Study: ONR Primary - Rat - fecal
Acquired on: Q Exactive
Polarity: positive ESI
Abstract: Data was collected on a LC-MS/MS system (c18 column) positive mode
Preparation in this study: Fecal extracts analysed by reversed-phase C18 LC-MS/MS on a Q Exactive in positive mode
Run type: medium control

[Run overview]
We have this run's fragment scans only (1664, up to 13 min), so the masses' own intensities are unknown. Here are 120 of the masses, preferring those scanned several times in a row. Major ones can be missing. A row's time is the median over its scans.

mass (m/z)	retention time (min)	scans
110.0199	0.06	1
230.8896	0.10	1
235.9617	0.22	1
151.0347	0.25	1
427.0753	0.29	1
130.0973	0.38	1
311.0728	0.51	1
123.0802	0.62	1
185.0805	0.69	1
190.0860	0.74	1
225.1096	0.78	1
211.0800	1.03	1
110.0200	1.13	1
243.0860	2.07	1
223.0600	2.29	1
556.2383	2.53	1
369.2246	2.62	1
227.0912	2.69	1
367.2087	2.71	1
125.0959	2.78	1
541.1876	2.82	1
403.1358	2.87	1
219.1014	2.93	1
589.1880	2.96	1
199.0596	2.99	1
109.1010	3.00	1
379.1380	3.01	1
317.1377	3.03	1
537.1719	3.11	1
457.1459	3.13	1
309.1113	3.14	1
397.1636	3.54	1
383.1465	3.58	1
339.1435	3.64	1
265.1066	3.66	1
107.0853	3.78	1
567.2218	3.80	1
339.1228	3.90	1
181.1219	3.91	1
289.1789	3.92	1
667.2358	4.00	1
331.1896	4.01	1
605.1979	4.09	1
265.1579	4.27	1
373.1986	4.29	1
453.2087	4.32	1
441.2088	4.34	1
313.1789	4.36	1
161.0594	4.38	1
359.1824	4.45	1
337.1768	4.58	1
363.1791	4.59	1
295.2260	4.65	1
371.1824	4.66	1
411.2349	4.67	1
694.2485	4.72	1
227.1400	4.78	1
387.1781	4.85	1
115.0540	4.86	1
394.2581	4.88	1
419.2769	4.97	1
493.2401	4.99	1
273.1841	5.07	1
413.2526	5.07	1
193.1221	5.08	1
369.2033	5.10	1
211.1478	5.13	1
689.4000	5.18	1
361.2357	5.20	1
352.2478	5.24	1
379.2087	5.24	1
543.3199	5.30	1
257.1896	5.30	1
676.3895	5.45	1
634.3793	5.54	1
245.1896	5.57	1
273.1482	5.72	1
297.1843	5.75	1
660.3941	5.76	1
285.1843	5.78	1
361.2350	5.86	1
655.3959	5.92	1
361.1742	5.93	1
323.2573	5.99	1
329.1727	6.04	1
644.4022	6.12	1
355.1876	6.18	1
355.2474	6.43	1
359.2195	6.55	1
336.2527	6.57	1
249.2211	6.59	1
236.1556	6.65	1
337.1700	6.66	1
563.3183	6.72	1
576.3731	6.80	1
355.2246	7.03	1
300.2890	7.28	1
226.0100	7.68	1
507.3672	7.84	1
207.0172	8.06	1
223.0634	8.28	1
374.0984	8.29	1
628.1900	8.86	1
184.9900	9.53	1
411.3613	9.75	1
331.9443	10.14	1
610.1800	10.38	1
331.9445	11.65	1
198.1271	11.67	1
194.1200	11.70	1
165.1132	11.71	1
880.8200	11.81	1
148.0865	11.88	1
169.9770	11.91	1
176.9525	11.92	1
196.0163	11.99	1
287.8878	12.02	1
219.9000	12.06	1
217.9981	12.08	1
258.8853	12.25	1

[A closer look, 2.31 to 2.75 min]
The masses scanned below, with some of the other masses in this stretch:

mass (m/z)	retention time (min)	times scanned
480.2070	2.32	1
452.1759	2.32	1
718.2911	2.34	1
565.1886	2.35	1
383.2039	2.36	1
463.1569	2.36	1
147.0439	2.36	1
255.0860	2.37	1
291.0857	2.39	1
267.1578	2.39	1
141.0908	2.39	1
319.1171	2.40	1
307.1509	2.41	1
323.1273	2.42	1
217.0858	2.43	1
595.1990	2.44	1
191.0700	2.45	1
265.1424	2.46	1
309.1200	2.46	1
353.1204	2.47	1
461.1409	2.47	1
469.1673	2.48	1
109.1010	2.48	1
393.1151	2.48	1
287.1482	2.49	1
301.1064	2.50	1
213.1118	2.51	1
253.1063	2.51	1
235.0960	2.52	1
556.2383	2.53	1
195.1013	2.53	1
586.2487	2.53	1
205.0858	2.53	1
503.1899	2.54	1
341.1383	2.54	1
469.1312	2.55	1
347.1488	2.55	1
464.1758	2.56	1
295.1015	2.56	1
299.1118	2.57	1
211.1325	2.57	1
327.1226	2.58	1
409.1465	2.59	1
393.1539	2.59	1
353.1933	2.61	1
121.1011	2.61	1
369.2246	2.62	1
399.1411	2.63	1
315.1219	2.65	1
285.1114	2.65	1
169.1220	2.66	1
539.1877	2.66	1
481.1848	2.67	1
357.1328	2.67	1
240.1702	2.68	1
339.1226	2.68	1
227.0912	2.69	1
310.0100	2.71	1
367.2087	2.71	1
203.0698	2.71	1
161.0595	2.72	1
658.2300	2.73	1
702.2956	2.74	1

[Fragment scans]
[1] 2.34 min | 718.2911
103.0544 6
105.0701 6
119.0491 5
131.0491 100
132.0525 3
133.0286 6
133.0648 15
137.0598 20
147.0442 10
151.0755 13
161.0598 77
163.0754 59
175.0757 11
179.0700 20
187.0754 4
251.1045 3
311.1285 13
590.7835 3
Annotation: Ion C32H48NO17+, likely [M+NH4]+ of C32H44O17; structure open.
Peak assignments: 103.0544 = C8H7+; 105.0701 = C8H9+; 119.0491 = C8H7O+; 131.0491 = C9H7O+; 133.0286 = C8H5O2+; 133.0648 = C9H9O+; 137.0598 = C8H9O2+; 147.0442 = C9H7O2+; 151.0755 = C9H11O2+; 161.0598 = C10H9O2+; 163.0754 = C10H11O2+; 175.0757 = C11H11O2+; 179.0700 = C10H11O3+; 187.0754 = C12H11O2+; 311.1285 = C19H19O4+
Candidates for C32H44O17 [M+NH4]+, with the chance of each: COc1cc(C=CCOC2OC(CO)C(O)C(O)C2O)ccc1OC(CO)C(O)c1ccc(OC2OC(CO)C(O)C(O)C2O)c(OC)c1: 0.14; COc1cc(C=CCO)ccc1OC(CO)C(OC1OC(CO)C(O)C(O)C1O)c1ccc(OC2OC(CO)C(O)C(O)C2O)c(OC)c1 (in silico): 0.03; not listed: 0.83

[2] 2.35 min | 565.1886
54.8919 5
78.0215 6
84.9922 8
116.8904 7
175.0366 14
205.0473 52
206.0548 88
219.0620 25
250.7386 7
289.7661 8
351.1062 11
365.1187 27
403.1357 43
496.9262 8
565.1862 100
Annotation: Tentatively COc1cc(C(O)C(CO)Oc2c(OC)cc(CO)cc2OC)ccc1OC1OC(CO)C(O)C(O)C1O or a related isomer (C25H34O13, [M+Na]+).
Peak assignments: 84.9922 = C3HO3+; 175.0366 = C8H8NaO3+; 205.0473 = C9H10NaO4+; 206.0548 = C9H11NaO4+•; 219.0620 = C10H12NaO4+; 351.1062 = C17H19O8+; 403.1357 = C19H24NaO8+; 565.1862 = C25H34NaO13+ precursor
Candidates for C25H34O13 [M+Na]+, with the chance of each: COc1cc(C(O)C(CO)Oc2c(OC)cc(CO)cc2OC)ccc1OC1OC(CO)C(O)C(O)C1O: 0.27; not listed: 0.73

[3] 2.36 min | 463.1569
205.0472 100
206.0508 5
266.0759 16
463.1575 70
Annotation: [M+Na]+ of C21H28O10; best candidate, uncertain: COc1cc(C(O)C(CO)Oc2c(OC)cc(C(O)C(O)CO)cc2OC)ccc1O.
Peak assignments: 205.0472 = C9H10NaO4+; 266.0759 = C11H15NaO6+•; 463.1575 = C21H28NaO10+ precursor
Candidates for C21H28O10 [M+Na]+, with the chance of each: COc1cc(C(O)C(CO)Oc2c(OC)cc(C(O)C(O)CO)cc2OC)ccc1O: 0.59; not listed: 0.41

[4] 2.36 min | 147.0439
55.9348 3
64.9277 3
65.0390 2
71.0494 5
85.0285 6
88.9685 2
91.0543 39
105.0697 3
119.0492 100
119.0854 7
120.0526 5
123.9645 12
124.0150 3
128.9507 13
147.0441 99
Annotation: Ion formula C9H7O2+; adduct and structure open. Possibly formed in the source.
Peak assignments: 91.0543 = C7H7+; 119.0492 = C8H7O+; 147.0441 = C9H7O2+ precursor

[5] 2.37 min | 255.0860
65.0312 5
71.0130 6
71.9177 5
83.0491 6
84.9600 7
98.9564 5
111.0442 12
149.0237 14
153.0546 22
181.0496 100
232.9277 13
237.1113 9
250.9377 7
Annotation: Ion C12H15O6+, likely [M+H]+ of C12H14O6; structure open.
Peak assignments: 71.0130 = C3H3O2+; 83.0491 = C5H7O+; 111.0442 = C6H7O2+; 149.0237 = C8H5O3+; 153.0546 = C8H9O3+; 181.0496 = C9H9O4+

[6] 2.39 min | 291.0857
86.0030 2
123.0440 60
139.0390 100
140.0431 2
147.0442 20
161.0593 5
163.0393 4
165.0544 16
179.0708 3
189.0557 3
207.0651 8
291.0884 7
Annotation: Level 2: epicatechin | C15H14O6 | [M+H]+ | c1(O)cc(O)cc2c1CC(O)C(c1ccc(O)c(O)c1)O2 Could also be 3`,4,4`,5,7-Pentahydroxyflavan (Oc1cc(O)c2c(c1)OC(c1ccc(O)c(O)c1)CC2O). Belongs to Phenylpropanoids and polyketides > Flavonoids.
Peak assignments: 123.0440 = C7H7O2+; 139.0390 = C7H7O3+; 147.0442 = C9H7O2+; 161.0593 = C10H9O2+; 163.0393 = C9H7O3+; 165.0544 = C9H9O3+; 179.0708 = C10H11O3+; 207.0651 = C11H11O4+; 291.0884 = C15H15O6+ precursor

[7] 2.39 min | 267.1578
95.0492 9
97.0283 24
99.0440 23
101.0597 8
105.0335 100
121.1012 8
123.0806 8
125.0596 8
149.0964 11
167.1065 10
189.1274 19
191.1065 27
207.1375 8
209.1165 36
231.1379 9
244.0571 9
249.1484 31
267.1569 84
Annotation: Ranked ion formulas (unconfirmed): C15H23O4+ 0.89. If C15H23O4+: fragments: 249.1484 C15H21O3+, 231.1379 C15H19O2+, 209.1165 C12H17O3+, 207.1375 C13H19O2+, 191.1065 C12H15O2+, 189.1274 C13H17O+, 167.1065 C10H15O2+, 149.0964 C10H13O+, 125.0596 C7H9O2+, 123.0806 C8H11O+, 121.1012 C9H13+, 105.0335 C7H5O+, 101.0597 C5H9O2+, 99.0440 C5H7O2+, 97.0283 C5H5O2+, 95.0492 C6H7O+. Neutral losses: H2O to 249.1484.

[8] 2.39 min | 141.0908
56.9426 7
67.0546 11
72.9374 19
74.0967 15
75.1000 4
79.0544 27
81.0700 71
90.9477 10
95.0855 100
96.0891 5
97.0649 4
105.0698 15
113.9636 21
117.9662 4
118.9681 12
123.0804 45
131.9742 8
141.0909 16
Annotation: Ion formula C8H13O2+; adduct and structure open.
Peak assignments: 67.0546 = C5H7+; 79.0544 = C6H7+; 81.0700 = C6H9+; 95.0855 = C7H11+; 97.0649 = C6H9O+; 105.0698 = C8H9+; 123.0804 = C8H11O+; 141.0909 = C8H13O2+ precursor

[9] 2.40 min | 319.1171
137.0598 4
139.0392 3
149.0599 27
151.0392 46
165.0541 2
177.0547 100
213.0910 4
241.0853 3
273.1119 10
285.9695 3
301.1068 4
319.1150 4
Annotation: Ion C17H19O6+, likely [M+H]+ of C17H18O6; structure open.
Peak assignments: 149.0599 = C9H9O2+; 151.0392 = C8H7O3+; 177.0547 = C10H9O3+; 213.0910 = C14H13O2+; 273.1119 = C16H17O4+; 319.1150 = C17H19O6+ precursor
Candidates for C17H18O6 [M+H]+, with the chance of each: COc1cc(C(=O)C(CO)c2ccc(O)c(OC)c2)ccc1O: 0.24; Erone, COc1cc(C(=O)C(CO)Oc2ccccc2OC)ccc1O: 0.18; COc1ccc(C(=O)C(O)Cc2ccc(O)c(OC)c2)c(O)c1: 0.07; COc1ccc(O)c(C(=O)C(CO)c2ccc(OC)c(O)c2)c1: 0.04; not listed: 0.47

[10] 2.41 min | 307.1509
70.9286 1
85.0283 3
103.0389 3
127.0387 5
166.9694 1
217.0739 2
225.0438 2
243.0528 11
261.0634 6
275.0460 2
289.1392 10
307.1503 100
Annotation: Low-mass fragments fit 127.0387 C6H7O3+, 103.0389 C4H7O3+, 85.0283 C4H5O2+.

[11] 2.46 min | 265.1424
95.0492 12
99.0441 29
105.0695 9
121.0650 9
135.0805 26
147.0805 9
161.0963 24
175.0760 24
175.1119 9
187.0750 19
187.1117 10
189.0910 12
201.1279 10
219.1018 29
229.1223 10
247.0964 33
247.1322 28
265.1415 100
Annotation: Neutral losses: H2O to 247.1322, 2 H2O to 229.1223, C2H6O to 219.1018, CH2O2 + H2O to 201.1279. Low-mass fragments fit 135.0805 C9H11O+, 121.0650 C8H9O+, 105.0695 C8H9+, 99.0441 C5H7O2+, 95.0492 C6H7O+.

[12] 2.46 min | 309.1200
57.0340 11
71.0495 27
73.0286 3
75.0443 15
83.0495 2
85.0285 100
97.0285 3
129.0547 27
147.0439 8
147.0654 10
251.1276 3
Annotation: Low-mass fragments fit 147.0654 C6H11O4+, 129.0547 C6H9O3+, 85.0285 C4H5O2+, 75.0443 C3H7O2+, 71.0495 C4H7O+, 57.0340 C3H5O+.

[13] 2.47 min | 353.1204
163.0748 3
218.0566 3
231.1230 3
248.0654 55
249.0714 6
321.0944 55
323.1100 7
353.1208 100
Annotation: Best ion formula, uncertain: C15H22NaO8+.
Peak assignments: 163.0748 = C10H11O2+; 231.1230 = C11H19O5+; 248.0654 = C11H13NaO5+•; 321.0944 = C14H18NaO7+; 323.1100 = C14H20NaO7+; 353.1208 = C15H22NaO8+ precursor

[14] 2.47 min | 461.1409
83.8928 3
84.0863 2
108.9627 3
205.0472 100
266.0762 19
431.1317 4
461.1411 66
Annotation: Ion C21H26NaO10+, likely [M+Na]+ of C21H26O10; structure open.
Peak assignments: 205.0472 = C9H10NaO4+; 266.0762 = C11H15NaO6+•; 431.1317 = C20H24NaO9+; 461.1411 = C21H26NaO10+ precursor
Candidates for C21H26O10 [M+Na]+, with the chance of each: COc1cc(C(=O)C(CO)Oc2c(OC)cc(C(O)C(O)CO)cc2OC)ccc1O (in silico): 0.23; not listed: 0.77

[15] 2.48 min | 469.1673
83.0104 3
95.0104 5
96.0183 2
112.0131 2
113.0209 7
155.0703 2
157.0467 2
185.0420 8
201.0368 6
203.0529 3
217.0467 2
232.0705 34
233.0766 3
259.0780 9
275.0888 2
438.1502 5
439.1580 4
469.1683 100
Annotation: Tentatively COc1cc(C=CCO)cc(OC)c1OC(CO)COC1OC(CO)C(O)C(O)C1O or a related isomer (C20H30O11, [M+Na]+). Class: Organooxygen compounds.
Peak assignments: 83.0104 = C2H4NaO2+; 95.0104 = C3H4NaO2+; 113.0209 = C3H6NaO3+; 155.0703 = C8H11O3+; 157.0467 = C5H10NaO4+; 185.0420 = C6H10NaO5+; 201.0368 = C6H10NaO6+; 203.0529 = C6H12NaO6+; 217.0467 = C10H10NaO4+; 232.0705 = C11H13NaO4+•; 259.0780 = C9H16NaO7+; 275.0888 = C13H16NaO5+; 438.1502 = C19H27NaO10+•; 439.1580 = C19H28NaO10+; 469.1683 = C20H30NaO11+ precursor

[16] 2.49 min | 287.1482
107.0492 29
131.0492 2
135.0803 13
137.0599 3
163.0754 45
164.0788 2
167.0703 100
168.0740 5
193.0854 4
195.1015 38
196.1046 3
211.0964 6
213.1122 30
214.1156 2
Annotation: Ion C14H23O6+, likely [M+H]+ of C14H22O6; structure open.
Peak assignments: 107.0492 = C7H7O+; 135.0803 = C9H11O+; 167.0703 = C9H11O3+; 193.0854 = C11H13O3+; 195.1015 = C11H15O3+; 211.0964 = C11H15O4+; 213.1122 = C11H17O4+
Candidates for C14H22O6 [M+H]+, with the chance of each: COc1cc(CCCO)cc(OC)c1OC(CO)CO: 0.14; not listed: 0.86

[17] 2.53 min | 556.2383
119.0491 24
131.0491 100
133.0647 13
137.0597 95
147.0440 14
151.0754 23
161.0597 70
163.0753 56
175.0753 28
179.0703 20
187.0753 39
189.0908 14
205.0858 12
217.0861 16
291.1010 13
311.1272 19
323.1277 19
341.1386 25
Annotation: Tentatively COc1cc(C(OC2OC(CO)C(O)C(O)C2O)C(CO)Oc2ccc(C=CCO)cc2OC)ccc1O or a related isomer (C26H34O12, [M+NH4]+).
Peak assignments: 119.0491 = C8H7O+; 131.0491 = C9H7O+; 133.0647 = C9H9O+; 137.0597 = C8H9O2+; 147.0440 = C9H7O2+; 151.0754 = C9H11O2+; 161.0597 = C10H9O2+; 163.0753 = C10H11O2+; 175.0753 = C11H11O2+; 179.0703 = C10H11O3+; 187.0753 = C12H11O2+; 189.0908 = C12H13O2+; 205.0858 = C12H13O3+; 217.0861 = C13H13O3+; 291.1010 = C19H15O3+

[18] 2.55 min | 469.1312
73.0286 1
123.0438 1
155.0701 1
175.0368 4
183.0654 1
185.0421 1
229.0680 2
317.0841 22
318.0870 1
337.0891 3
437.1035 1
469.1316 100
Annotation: [M+Na]+ of C19H26O12; probably Gaultherin, COC(=O)c1ccccc1OC1OC(COC2OCC(O)C(O)C2O)C(O)C(O)C1O or a near isomer. Class: Organooxygen compounds.
Peak assignments: 73.0286 = C3H5O2+; 123.0438 = C7H7O2+; 155.0701 = C8H11O3+; 175.0368 = C8H8NaO3+; 183.0654 = C9H11O4+; 185.0421 = C6H10NaO5+; 229.0680 = C8H14NaO6+; 317.0841 = C11H18NaO9+; 337.0891 = C14H18NaO8+; 469.1316 = C19H26NaO12+ precursor
Candidates for C19H26O12 [M+Na]+, with the chance of each: Gaultherin, COC(=O)c1ccccc1OC1OC(COC2OCC(O)C(O)C2O)C(O)C(O)C1O: 0.40; not listed: 0.60

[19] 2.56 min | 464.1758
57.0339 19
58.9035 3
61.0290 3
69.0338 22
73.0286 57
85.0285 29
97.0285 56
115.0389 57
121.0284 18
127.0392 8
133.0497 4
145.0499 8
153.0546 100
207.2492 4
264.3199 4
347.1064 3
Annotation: Elutes with scan 18, and together they fit one molecule, C19H26O12, as [M+Na]+ there and [M+NH4]+ here. Gaultherin, C19H26O12, [M+NH4]+, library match (level 2). SMILES COC(=O)c1ccccc1OC1OC(COC2OCC(O)C(O)C2O)C(O)C(O)C1O Isomers are not excluded.
Peak assignments: 57.0339 = C3H5O+; 61.0290 = C2H5O2+; 69.0338 = C4H5O+; 73.0286 = C3H5O2+; 85.0285 = C4H5O2+; 97.0285 = C5H5O2+; 115.0389 = C5H7O3+; 121.0284 = C7H5O2+; 127.0392 = C6H7O3+; 133.0497 = C5H9O4+; 145.0499 = C6H9O4+; 153.0546 = C8H9O3+

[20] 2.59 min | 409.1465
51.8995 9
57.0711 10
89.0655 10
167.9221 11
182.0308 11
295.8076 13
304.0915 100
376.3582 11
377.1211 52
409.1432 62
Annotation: Ranked ion formulas (unconfirmed): C24H25O4S+ 0.08. Neutral losses: CH4O to 377.1211.

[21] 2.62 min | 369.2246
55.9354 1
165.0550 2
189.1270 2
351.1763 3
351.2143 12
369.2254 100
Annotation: Ranked ion formulas (unconfirmed): C18H34NaO6+ 0.51. Top candidate: [M+Na]+ of C18H34O6. If C18H34NaO6+: assigned product ions: 351.2143 C18H32NaO5+, 189.1270 C13H17O+, 165.0550 C9H9O3+. Neutral losses: H2O to 351.2143.

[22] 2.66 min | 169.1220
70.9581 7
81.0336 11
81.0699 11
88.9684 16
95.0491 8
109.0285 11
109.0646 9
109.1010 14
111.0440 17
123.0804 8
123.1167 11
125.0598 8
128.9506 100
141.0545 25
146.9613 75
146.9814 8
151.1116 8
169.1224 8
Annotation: Ion C10H17O2+, likely [M+H]+ of C10H16O2; structure open. Some main peaks are unassigned, so the spectrum may be mixed.

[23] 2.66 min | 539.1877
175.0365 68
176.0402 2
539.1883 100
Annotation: Best ion formula, uncertain: C27H32NaO10+.
Peak assignments: 175.0365 = C8H8NaO3+; 539.1883 = C27H32NaO10+ precursor
Candidates for C27H32O10 [M+Na]+, with the chance of each: COc1cc(C(O)C(CO)Oc2ccc(C(O)C(CO)c3ccc(O)c(OC)c3)cc2OC)ccc1O: 0.29; not listed: 0.71

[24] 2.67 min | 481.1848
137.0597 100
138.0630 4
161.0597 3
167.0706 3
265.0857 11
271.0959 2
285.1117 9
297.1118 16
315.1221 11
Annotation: Best ion formula, uncertain: C27H29O8+.
Peak assignments: 137.0597 = C8H9O2+; 265.0857 = C17H13O3+; 285.1117 = C17H17O4+; 297.1118 = C18H17O4+; 315.1221 = C18H19O5+

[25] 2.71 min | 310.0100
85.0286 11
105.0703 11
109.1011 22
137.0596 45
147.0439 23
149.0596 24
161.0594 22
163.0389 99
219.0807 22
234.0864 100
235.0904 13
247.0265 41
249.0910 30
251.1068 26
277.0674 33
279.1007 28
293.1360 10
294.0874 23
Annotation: Low-mass fragments fit 109.1011 C8H13+, 105.0703 C8H9+, 85.0286 C4H5O2+.

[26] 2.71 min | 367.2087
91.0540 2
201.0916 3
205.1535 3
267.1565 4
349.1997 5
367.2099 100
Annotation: Best ion formula, uncertain: C18H32NaO6+.
Peak assignments: 91.0540 = C7H7+; 201.0916 = C13H13O2+; 267.1565 = C13H24NaO4+; 367.2099 = C18H32NaO6+ precursor

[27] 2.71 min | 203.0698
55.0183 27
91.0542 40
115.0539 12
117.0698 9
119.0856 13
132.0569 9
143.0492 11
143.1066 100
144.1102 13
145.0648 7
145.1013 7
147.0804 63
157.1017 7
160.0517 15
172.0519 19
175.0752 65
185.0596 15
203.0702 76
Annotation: Ion formula C12H11O3+; adduct and structure open.
Peak assignments: 55.0183 = C3H3O+; 91.0542 = C7H7+; 115.0539 = C9H7+; 117.0698 = C9H9+; 119.0856 = C9H11+; 143.0492 = C10H7O+; 145.0648 = C10H9O+; 147.0804 = C10H11O+; 160.0517 = C10H8O2+•; 172.0519 = C11H8O2+•; 175.0752 = C11H11O2+; 185.0596 = C12H9O2+; 203.0702 = C12H11O3+ precursor

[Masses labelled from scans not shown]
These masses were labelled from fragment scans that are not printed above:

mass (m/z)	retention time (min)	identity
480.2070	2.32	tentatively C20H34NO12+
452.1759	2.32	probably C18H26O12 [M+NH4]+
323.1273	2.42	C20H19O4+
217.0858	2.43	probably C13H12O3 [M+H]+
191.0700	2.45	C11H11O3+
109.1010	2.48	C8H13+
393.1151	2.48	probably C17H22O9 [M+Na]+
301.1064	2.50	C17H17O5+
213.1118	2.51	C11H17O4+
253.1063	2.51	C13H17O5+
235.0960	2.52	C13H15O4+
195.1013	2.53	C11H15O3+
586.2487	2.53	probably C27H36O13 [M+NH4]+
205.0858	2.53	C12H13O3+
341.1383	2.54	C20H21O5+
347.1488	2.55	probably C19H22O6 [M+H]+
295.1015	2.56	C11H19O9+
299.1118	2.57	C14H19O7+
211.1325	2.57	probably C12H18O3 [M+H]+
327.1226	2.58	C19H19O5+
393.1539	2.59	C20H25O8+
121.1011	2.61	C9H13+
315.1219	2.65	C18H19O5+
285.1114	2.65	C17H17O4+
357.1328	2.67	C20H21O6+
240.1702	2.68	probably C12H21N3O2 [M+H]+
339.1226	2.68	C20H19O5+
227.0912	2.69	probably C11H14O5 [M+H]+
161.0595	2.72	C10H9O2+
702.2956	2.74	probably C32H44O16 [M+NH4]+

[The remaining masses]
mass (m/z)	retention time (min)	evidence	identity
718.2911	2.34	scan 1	probably C32H44O17 [M+NH4]+
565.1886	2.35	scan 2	tentatively COc1cc(C(O)C(CO)Oc2c(OC)cc(CO)cc2OC)ccc1OC1OC(CO)C(O)C(O)C1O or an isomer, C25H34O13 [M+Na]+
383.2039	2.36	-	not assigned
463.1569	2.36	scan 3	tentatively COc1cc(C(O)C(CO)Oc2c(OC)cc(C(O)C(O)CO)cc2OC)ccc1O, C21H28O10 [M+Na]+
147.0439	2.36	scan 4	probably C9H7O2+
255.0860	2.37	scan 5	probably C12H14O6 [M+H]+
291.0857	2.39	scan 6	putatively epicatechin or an isomer, C15H14O6 [M+H]+
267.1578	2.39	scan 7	not assigned
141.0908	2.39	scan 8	C8H13O2+
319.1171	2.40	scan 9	probably C17H18O6 [M+H]+
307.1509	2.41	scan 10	not assigned
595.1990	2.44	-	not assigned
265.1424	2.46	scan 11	not assigned
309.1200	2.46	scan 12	not assigned
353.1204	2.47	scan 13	tentatively C15H22NaO8+
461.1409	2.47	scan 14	probably C21H26O10 [M+Na]+
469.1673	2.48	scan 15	tentatively COc1cc(C=CCO)cc(OC)c1OC(CO)COC1OC(CO)C(O)C(O)C1O or an isomer, C20H30O11 [M+Na]+
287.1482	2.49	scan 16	probably C14H22O6 [M+H]+
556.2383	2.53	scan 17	tentatively COc1cc(C(OC2OC(CO)C(O)C(O)C2O)C(CO)Oc2ccc(C=CCO)cc2OC)ccc1O or an isomer, C26H34O12 [M+NH4]+
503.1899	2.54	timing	probably [M+H-2H2O]+ of the molecule that gives 556.2383 (C26H34O12)
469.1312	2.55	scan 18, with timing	probably [M+Na]+ of the molecule that gives 464.1758 (putatively Gaultherin or an isomer)
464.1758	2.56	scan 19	putatively Gaultherin or an isomer, C19H26O12 [M+NH4]+
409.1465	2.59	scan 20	not assigned
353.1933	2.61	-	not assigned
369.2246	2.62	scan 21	not assigned
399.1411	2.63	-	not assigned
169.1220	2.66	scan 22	probably C10H16O2 [M+H]+ (the spectrum may be mixed)
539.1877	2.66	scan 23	tentatively C27H32NaO10+
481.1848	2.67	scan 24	tentatively C27H29O8+
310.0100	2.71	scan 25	not assigned
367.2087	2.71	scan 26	tentatively C18H32NaO6+
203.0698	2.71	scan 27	C12H11O3+
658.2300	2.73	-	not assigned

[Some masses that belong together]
- At 2.53 min, 2 masses probably come from one molecule, tentatively COc1cc(C(OC2OC(CO)C(O)C(O)C2O)C(CO)Oc2ccc(C=CCO)cc2OC)ccc1O or an isomer (C26H34O12): 556.2383 [M+NH4]+ and 503.1899 [M+H-2H2O]+.
- At 2.56 min, 2 masses probably come from one molecule, putatively Gaultherin or an isomer (C19H26O12): 464.1758 [M+NH4]+ and 469.1312 [M+Na]+.